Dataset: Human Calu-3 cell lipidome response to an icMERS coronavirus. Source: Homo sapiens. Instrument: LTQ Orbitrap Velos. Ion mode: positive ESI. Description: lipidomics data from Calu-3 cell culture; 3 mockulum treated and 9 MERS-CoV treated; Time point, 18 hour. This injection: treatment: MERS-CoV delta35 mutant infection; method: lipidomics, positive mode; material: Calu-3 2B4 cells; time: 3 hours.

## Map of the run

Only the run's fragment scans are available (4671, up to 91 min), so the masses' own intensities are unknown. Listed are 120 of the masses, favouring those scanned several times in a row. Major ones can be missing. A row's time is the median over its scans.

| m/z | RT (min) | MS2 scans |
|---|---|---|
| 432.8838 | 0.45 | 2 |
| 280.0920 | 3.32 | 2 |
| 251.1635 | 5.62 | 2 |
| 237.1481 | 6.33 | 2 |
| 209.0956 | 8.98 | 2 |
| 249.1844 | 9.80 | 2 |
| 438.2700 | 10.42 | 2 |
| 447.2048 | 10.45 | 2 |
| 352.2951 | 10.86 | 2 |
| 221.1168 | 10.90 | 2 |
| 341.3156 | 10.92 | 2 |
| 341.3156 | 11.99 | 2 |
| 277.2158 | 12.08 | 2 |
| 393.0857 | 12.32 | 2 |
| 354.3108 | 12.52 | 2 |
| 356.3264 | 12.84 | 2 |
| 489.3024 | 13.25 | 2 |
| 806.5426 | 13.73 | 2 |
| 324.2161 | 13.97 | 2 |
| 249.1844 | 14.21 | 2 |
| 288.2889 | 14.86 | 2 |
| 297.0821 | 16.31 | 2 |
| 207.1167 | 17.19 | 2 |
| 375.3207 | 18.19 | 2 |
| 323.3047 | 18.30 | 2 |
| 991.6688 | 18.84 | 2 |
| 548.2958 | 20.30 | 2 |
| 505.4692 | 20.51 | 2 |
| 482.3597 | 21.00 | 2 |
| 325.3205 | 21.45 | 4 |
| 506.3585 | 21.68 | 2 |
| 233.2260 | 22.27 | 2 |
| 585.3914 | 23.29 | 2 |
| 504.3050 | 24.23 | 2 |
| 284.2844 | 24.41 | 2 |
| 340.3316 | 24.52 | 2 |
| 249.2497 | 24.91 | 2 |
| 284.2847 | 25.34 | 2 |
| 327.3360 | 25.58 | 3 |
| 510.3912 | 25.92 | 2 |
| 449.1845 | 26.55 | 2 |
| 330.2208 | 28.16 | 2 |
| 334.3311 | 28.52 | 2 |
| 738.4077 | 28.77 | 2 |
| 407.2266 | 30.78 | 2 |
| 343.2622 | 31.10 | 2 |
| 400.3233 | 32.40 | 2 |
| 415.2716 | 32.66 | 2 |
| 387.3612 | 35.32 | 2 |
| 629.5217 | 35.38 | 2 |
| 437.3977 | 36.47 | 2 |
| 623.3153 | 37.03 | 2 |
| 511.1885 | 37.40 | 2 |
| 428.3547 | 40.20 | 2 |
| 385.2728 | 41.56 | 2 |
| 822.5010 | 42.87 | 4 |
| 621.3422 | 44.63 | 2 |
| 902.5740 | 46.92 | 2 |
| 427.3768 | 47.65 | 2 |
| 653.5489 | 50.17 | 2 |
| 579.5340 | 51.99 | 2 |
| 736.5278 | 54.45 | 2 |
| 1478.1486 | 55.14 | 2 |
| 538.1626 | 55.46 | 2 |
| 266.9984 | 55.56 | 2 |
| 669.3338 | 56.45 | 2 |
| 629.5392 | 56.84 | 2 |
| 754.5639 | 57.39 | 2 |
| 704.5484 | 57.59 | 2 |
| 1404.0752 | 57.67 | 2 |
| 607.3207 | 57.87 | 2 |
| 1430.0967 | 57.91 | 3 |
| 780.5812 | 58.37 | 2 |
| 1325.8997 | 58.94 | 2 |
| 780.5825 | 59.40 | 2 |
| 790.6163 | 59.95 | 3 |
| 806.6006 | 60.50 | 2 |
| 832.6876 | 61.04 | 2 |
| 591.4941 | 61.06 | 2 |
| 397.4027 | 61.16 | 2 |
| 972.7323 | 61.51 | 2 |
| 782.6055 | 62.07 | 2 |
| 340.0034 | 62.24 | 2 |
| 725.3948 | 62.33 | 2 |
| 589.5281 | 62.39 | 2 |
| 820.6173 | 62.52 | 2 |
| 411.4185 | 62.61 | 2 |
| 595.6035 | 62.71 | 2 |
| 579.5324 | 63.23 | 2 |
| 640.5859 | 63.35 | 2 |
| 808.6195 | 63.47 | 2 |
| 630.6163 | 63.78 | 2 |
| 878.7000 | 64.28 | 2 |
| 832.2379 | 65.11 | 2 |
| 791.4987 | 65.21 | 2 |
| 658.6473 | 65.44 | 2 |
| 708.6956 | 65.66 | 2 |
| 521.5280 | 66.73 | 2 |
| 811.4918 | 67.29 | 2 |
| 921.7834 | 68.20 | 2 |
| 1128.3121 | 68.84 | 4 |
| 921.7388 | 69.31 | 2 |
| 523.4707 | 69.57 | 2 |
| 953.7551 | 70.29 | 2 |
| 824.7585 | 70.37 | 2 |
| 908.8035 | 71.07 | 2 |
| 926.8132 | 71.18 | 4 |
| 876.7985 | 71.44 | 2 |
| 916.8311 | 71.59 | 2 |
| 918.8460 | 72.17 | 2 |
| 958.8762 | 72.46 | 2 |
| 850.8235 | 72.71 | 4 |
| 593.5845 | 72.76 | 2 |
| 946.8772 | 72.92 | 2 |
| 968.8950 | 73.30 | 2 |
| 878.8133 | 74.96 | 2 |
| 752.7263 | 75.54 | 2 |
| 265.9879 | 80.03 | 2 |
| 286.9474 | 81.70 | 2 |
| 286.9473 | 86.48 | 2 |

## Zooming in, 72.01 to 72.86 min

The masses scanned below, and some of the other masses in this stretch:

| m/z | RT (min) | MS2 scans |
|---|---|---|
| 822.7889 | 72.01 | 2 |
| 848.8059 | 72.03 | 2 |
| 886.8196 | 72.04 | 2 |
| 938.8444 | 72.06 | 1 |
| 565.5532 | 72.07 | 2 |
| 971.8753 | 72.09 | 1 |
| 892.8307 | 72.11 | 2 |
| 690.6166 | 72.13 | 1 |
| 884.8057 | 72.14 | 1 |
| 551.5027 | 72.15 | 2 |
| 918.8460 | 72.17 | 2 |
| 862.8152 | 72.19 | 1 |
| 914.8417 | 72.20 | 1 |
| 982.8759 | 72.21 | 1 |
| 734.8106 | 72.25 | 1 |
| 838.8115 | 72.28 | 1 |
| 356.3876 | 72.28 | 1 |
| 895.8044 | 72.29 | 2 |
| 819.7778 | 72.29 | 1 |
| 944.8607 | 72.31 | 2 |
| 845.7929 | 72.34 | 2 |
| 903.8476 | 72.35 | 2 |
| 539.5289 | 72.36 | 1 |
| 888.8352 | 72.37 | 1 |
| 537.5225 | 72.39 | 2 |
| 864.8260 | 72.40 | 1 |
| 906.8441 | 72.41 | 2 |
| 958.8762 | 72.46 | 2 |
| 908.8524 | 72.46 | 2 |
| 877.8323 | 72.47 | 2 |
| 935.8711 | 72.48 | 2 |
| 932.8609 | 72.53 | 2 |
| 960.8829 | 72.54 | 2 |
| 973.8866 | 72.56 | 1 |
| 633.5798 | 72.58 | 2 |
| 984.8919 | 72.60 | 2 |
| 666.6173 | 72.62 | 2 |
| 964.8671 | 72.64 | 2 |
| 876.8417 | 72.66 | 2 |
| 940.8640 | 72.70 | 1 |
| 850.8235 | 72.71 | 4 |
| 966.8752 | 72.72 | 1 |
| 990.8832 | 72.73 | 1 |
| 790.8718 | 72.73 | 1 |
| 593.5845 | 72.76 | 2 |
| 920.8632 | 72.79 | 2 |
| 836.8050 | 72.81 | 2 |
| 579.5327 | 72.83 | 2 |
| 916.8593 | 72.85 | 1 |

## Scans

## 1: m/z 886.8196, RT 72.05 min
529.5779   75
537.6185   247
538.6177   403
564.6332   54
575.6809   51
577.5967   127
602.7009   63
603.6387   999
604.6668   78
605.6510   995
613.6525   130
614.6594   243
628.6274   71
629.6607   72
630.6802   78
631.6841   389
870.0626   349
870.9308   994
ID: Tentative composition C57H108NO5+. This scan alone may not settle the call.

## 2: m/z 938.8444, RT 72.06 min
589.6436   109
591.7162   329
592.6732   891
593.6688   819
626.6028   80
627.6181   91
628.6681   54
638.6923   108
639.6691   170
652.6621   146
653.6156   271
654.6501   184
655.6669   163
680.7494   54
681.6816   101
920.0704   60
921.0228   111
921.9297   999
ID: Tentative composition C61H110NO5+. What was isolated is the M+2 isotope of that ion.

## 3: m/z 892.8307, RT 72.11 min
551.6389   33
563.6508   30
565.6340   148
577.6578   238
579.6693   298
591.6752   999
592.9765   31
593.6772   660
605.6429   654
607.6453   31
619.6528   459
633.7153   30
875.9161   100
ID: Tentative composition C56H110NO6+. This scan alone may not settle the call.

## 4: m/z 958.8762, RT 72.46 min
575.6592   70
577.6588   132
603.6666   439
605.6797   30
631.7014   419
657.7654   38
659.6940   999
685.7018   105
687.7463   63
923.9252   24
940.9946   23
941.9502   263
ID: Tentative composition C61H116NO6+. This scan alone may not settle the call.

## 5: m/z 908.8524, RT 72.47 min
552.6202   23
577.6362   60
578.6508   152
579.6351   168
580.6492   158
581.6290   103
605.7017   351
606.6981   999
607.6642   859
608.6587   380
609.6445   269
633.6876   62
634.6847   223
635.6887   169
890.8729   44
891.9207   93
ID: Tentative composition C57H112NO6+. What was isolated is the M+2 isotope of that ion.

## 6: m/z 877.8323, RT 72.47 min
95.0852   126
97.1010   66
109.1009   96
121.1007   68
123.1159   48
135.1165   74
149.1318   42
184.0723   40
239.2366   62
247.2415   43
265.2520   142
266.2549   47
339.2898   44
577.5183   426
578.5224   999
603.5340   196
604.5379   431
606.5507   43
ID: Low-mass fragments fit 135.1165 C10H15+, 121.1007 C9H13+, 109.1009 C8H13+, 97.1010 C7H13+, 95.0852 C7H11+.

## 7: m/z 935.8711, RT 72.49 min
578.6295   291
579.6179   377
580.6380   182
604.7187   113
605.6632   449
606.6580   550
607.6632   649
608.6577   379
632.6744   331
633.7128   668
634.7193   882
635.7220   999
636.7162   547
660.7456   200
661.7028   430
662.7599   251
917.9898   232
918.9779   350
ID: Tentative composition C58H115N2O6+. Another ion of the same compound would help confirm this.

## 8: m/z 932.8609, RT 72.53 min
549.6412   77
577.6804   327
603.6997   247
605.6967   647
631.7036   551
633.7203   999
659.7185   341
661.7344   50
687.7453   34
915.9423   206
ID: Tentative composition C59H114NO6+.

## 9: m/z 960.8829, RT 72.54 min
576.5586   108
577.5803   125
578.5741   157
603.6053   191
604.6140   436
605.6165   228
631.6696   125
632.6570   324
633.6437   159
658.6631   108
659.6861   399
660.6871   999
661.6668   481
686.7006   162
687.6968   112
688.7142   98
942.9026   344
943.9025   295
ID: Tentative composition C61H116NO6+. What was isolated is the M+2 isotope of that ion.

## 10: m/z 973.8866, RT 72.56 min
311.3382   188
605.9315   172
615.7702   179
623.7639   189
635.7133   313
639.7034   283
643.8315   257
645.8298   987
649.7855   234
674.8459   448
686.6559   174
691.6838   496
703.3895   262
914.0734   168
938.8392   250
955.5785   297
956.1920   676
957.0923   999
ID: Tentative composition C61H117N2O6+. Another ion of the same compound would help confirm this.

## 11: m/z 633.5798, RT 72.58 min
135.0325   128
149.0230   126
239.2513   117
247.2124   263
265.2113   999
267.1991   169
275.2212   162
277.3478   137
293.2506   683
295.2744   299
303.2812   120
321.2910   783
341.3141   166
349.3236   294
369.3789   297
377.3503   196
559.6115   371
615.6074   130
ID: Tentative composition C41H77O4+. This scan alone may not settle the call. Much of the strong signal is not assigned to this ion.

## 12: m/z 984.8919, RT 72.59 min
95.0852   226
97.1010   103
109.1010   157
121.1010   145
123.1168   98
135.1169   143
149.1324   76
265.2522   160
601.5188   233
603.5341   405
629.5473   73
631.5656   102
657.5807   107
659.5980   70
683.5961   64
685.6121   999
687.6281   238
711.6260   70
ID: triacylglycerol; TG 60:4; C63H114O6; [M+NH4]+.
Peak formulas, by exact mass: 95.0852 = C7H11+ | 97.1010 = C7H13+ | 109.1010 = C8H13+ | 121.1010 = C9H13+ | 123.1168 = C9H15+ | 135.1169 = C10H15+ | 149.1324 = C11H17+ | 265.2522 = C18H33O+ | 601.5188 = C39H69O4+ | 603.5341 = C39H71O4+ | 629.5473 = C41H73O4+ | 631.5656 = C41H75O4+ | 657.5807 = C43H77O4+ | 659.5980 = C43H79O4+ | 683.5961 = C45H79O4+ | 685.6121 = C45H81O4+ | 687.6281 = C45H83O4+ | 711.6260 = C47H83O4+

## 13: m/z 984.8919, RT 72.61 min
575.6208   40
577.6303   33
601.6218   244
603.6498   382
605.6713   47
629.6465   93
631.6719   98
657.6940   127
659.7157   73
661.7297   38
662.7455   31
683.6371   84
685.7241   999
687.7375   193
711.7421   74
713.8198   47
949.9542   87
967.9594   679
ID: Composition C63H118NO6+; not identified further. This scan alone may not settle the call.

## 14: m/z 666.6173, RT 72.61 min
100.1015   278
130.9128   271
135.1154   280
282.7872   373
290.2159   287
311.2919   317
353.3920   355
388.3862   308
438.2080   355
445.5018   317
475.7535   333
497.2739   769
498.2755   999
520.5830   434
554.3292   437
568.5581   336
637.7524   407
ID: Tentative composition C45H80NO2+.

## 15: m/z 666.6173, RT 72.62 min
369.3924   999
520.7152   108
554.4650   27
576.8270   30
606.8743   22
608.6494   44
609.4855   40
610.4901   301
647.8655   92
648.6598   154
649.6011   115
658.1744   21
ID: Composition C45H80NO2+; not identified further. This scan alone may not settle the call. Much of the strong signal is not assigned to this ion.

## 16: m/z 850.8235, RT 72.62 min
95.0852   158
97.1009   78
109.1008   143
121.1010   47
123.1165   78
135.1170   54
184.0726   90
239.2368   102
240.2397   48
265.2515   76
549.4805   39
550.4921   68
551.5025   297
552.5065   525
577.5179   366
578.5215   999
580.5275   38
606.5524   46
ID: Tentative composition C54H108NO5+.

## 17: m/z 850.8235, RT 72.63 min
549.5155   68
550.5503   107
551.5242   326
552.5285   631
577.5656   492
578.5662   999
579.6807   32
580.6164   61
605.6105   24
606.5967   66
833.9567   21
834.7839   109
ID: Tentative composition C54H108NO5+. This scan alone may not settle the call.

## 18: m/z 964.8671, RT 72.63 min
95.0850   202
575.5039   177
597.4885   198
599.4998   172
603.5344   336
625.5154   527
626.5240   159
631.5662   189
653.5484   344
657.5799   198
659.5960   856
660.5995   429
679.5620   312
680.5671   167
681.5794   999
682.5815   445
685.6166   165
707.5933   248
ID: Tentative composition C63H114NO5+. This scan alone may not settle the call.
Peak formulas, by exact mass: 95.0850 = C7H11+ | 575.5039 = C37H67O4+ | 597.4885 = C39H65O4+ | 603.5344 = C39H71O4+ | 626.5240 = C41H70O4+• | 631.5662 = C41H75O4+ | 653.5484 = C43H73O4+ | 657.5799 = C43H77O4+ | 659.5960 = C43H79O4+ | 681.5794 = C45H77O4+

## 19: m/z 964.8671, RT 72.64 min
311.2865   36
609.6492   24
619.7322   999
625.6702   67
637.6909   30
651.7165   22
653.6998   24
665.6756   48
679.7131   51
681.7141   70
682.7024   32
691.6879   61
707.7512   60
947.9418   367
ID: Tentative composition C63H114NO5+. This scan alone may not settle the call.

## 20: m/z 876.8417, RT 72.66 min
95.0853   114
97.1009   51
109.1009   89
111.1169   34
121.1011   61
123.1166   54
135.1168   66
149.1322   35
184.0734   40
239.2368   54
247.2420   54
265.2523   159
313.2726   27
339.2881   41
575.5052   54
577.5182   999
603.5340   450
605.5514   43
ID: Low-mass fragments fit 135.1168 C10H15+, 123.1166 C9H15+, 121.1011 C9H13+, 109.1009 C8H13+, 97.1009 C7H13+, 95.0853 C7H11+.

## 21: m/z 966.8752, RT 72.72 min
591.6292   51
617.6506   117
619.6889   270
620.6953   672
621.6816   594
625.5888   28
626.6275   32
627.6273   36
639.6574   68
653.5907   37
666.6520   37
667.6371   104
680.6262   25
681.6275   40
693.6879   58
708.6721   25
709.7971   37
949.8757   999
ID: Tentative composition C63H114NO5+. What was isolated is the M+2 isotope of that ion.

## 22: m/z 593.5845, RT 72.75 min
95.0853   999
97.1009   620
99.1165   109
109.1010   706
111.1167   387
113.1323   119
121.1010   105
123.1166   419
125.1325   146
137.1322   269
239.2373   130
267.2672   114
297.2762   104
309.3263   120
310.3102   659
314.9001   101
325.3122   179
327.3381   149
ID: Low-mass fragments fit 137.1322 C10H17+, 125.1325 C9H17+, 123.1166 C9H15+, 121.1010 C9H13+, 113.1323 C8H17+, 111.1167 C8H15+, 109.1010 C8H13+, 99.1165 C7H15+, 97.1009 C7H13+, 95.0853 C7H11+.

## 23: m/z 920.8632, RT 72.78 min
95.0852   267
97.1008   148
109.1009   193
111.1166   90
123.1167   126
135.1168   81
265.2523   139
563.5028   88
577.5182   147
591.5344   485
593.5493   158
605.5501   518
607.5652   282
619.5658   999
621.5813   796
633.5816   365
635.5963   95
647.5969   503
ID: triacylglycerol; TG 55:1; C58H110O6; [M+NH4]+.
Peak formulas, by exact mass: 95.0852 = C7H11+ | 97.1008 = C7H13+ | 109.1009 = C8H13+ | 111.1166 = C8H15+ | 123.1167 = C9H15+ | 135.1168 = C10H15+ | 265.2523 = C18H33O+ | 563.5028 = C36H67O4+ | 577.5182 = C37H69O4+ | 591.5344 = C38H71O4+ | 593.5493 = C38H73O4+ | 605.5501 = C39H73O4+ | 607.5652 = C39H75O4+ | 619.5658 = C40H75O4+ | 621.5813 = C40H77O4+ | 633.5816 = C41H77O4+ | 635.5963 = C41H79O4+ | 647.5969 = C42H79O4+

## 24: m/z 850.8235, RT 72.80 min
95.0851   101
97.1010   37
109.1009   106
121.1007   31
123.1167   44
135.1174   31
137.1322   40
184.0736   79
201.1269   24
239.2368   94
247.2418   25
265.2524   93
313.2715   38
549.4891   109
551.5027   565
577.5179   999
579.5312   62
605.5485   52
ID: Low-mass fragments fit 109.1009 C8H13+, 95.0851 C7H11+.

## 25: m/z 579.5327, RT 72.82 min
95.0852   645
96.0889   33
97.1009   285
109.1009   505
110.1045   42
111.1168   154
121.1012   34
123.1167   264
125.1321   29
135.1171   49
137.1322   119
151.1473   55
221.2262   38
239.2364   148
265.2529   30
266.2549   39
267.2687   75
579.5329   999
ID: Tentative composition C37H71O4+.
Peak formulas, by exact mass: 95.0852 = C7H11+ | 97.1009 = C7H13+ | 109.1009 = C8H13+ | 111.1168 = C8H15+ | 121.1012 = C9H13+ | 123.1167 = C9H15+ | 125.1321 = C9H17+ | 135.1171 = C10H15+ | 137.1322 = C10H17+ | 151.1473 = C11H19+ | 221.2262 = C16H29+ | 239.2364 = C16H31O+ | 265.2529 = C18H33O+ | 267.2687 = C18H35O+ | 579.5329 = C37H71O4+ precursor

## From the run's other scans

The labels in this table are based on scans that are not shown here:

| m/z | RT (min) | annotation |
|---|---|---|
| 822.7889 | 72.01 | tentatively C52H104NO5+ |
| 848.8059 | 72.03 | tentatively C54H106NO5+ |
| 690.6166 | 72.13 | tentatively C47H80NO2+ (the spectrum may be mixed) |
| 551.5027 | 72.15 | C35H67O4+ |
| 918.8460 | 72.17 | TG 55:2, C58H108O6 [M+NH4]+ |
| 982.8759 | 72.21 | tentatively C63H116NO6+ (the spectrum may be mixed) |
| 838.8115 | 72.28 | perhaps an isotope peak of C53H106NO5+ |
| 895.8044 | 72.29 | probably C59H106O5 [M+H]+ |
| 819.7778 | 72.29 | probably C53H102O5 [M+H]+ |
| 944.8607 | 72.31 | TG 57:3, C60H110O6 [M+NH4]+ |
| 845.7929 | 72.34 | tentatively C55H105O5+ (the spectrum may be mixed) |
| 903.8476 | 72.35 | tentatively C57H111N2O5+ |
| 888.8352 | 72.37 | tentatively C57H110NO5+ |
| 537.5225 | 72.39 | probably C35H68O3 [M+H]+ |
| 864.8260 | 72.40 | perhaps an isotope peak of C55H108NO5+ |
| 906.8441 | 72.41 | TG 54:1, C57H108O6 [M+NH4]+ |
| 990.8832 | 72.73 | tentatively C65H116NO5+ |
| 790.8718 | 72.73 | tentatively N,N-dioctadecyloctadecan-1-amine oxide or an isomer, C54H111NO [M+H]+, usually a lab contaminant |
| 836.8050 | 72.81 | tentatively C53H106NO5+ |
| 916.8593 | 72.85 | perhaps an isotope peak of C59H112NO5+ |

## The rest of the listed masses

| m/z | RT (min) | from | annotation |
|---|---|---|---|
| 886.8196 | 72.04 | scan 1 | tentatively C57H108NO5+ |
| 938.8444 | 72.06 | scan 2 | perhaps an isotope peak of C61H110NO5+ |
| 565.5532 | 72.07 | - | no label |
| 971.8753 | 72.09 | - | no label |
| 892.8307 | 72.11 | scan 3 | tentatively C56H110NO6+ |
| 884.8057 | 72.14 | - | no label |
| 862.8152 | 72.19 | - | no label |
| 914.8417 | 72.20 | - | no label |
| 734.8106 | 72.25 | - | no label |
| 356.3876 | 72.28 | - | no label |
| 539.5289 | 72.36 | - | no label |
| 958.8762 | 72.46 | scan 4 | tentatively C61H116NO6+ |
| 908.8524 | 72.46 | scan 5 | perhaps an isotope peak of C57H112NO6+ |
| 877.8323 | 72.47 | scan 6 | no label |
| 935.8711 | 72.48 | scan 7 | tentatively C58H115N2O6+ |
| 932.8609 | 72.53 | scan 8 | tentatively C59H114NO6+ |
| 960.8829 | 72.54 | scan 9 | perhaps an isotope peak of C61H116NO6+ |
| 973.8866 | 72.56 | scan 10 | tentatively C61H117N2O6+ |
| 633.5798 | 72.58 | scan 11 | tentatively C41H77O4+ (the spectrum may be mixed) |
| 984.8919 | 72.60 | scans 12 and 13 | TG 60:4, C63H114O6 [M+NH4]+ |
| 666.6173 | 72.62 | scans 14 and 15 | tentatively C45H80NO2+ |
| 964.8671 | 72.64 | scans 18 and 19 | tentatively C63H114NO5+ |
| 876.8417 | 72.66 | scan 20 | no label |
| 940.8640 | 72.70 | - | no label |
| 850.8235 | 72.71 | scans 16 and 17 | tentatively C54H108NO5+ |
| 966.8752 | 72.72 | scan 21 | perhaps an isotope peak of C63H114NO5+ |
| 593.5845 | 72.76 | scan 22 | no label |
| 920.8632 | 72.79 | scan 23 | TG 55:1, C58H110O6 [M+NH4]+ |
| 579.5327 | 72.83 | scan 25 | tentatively C37H71O4+ |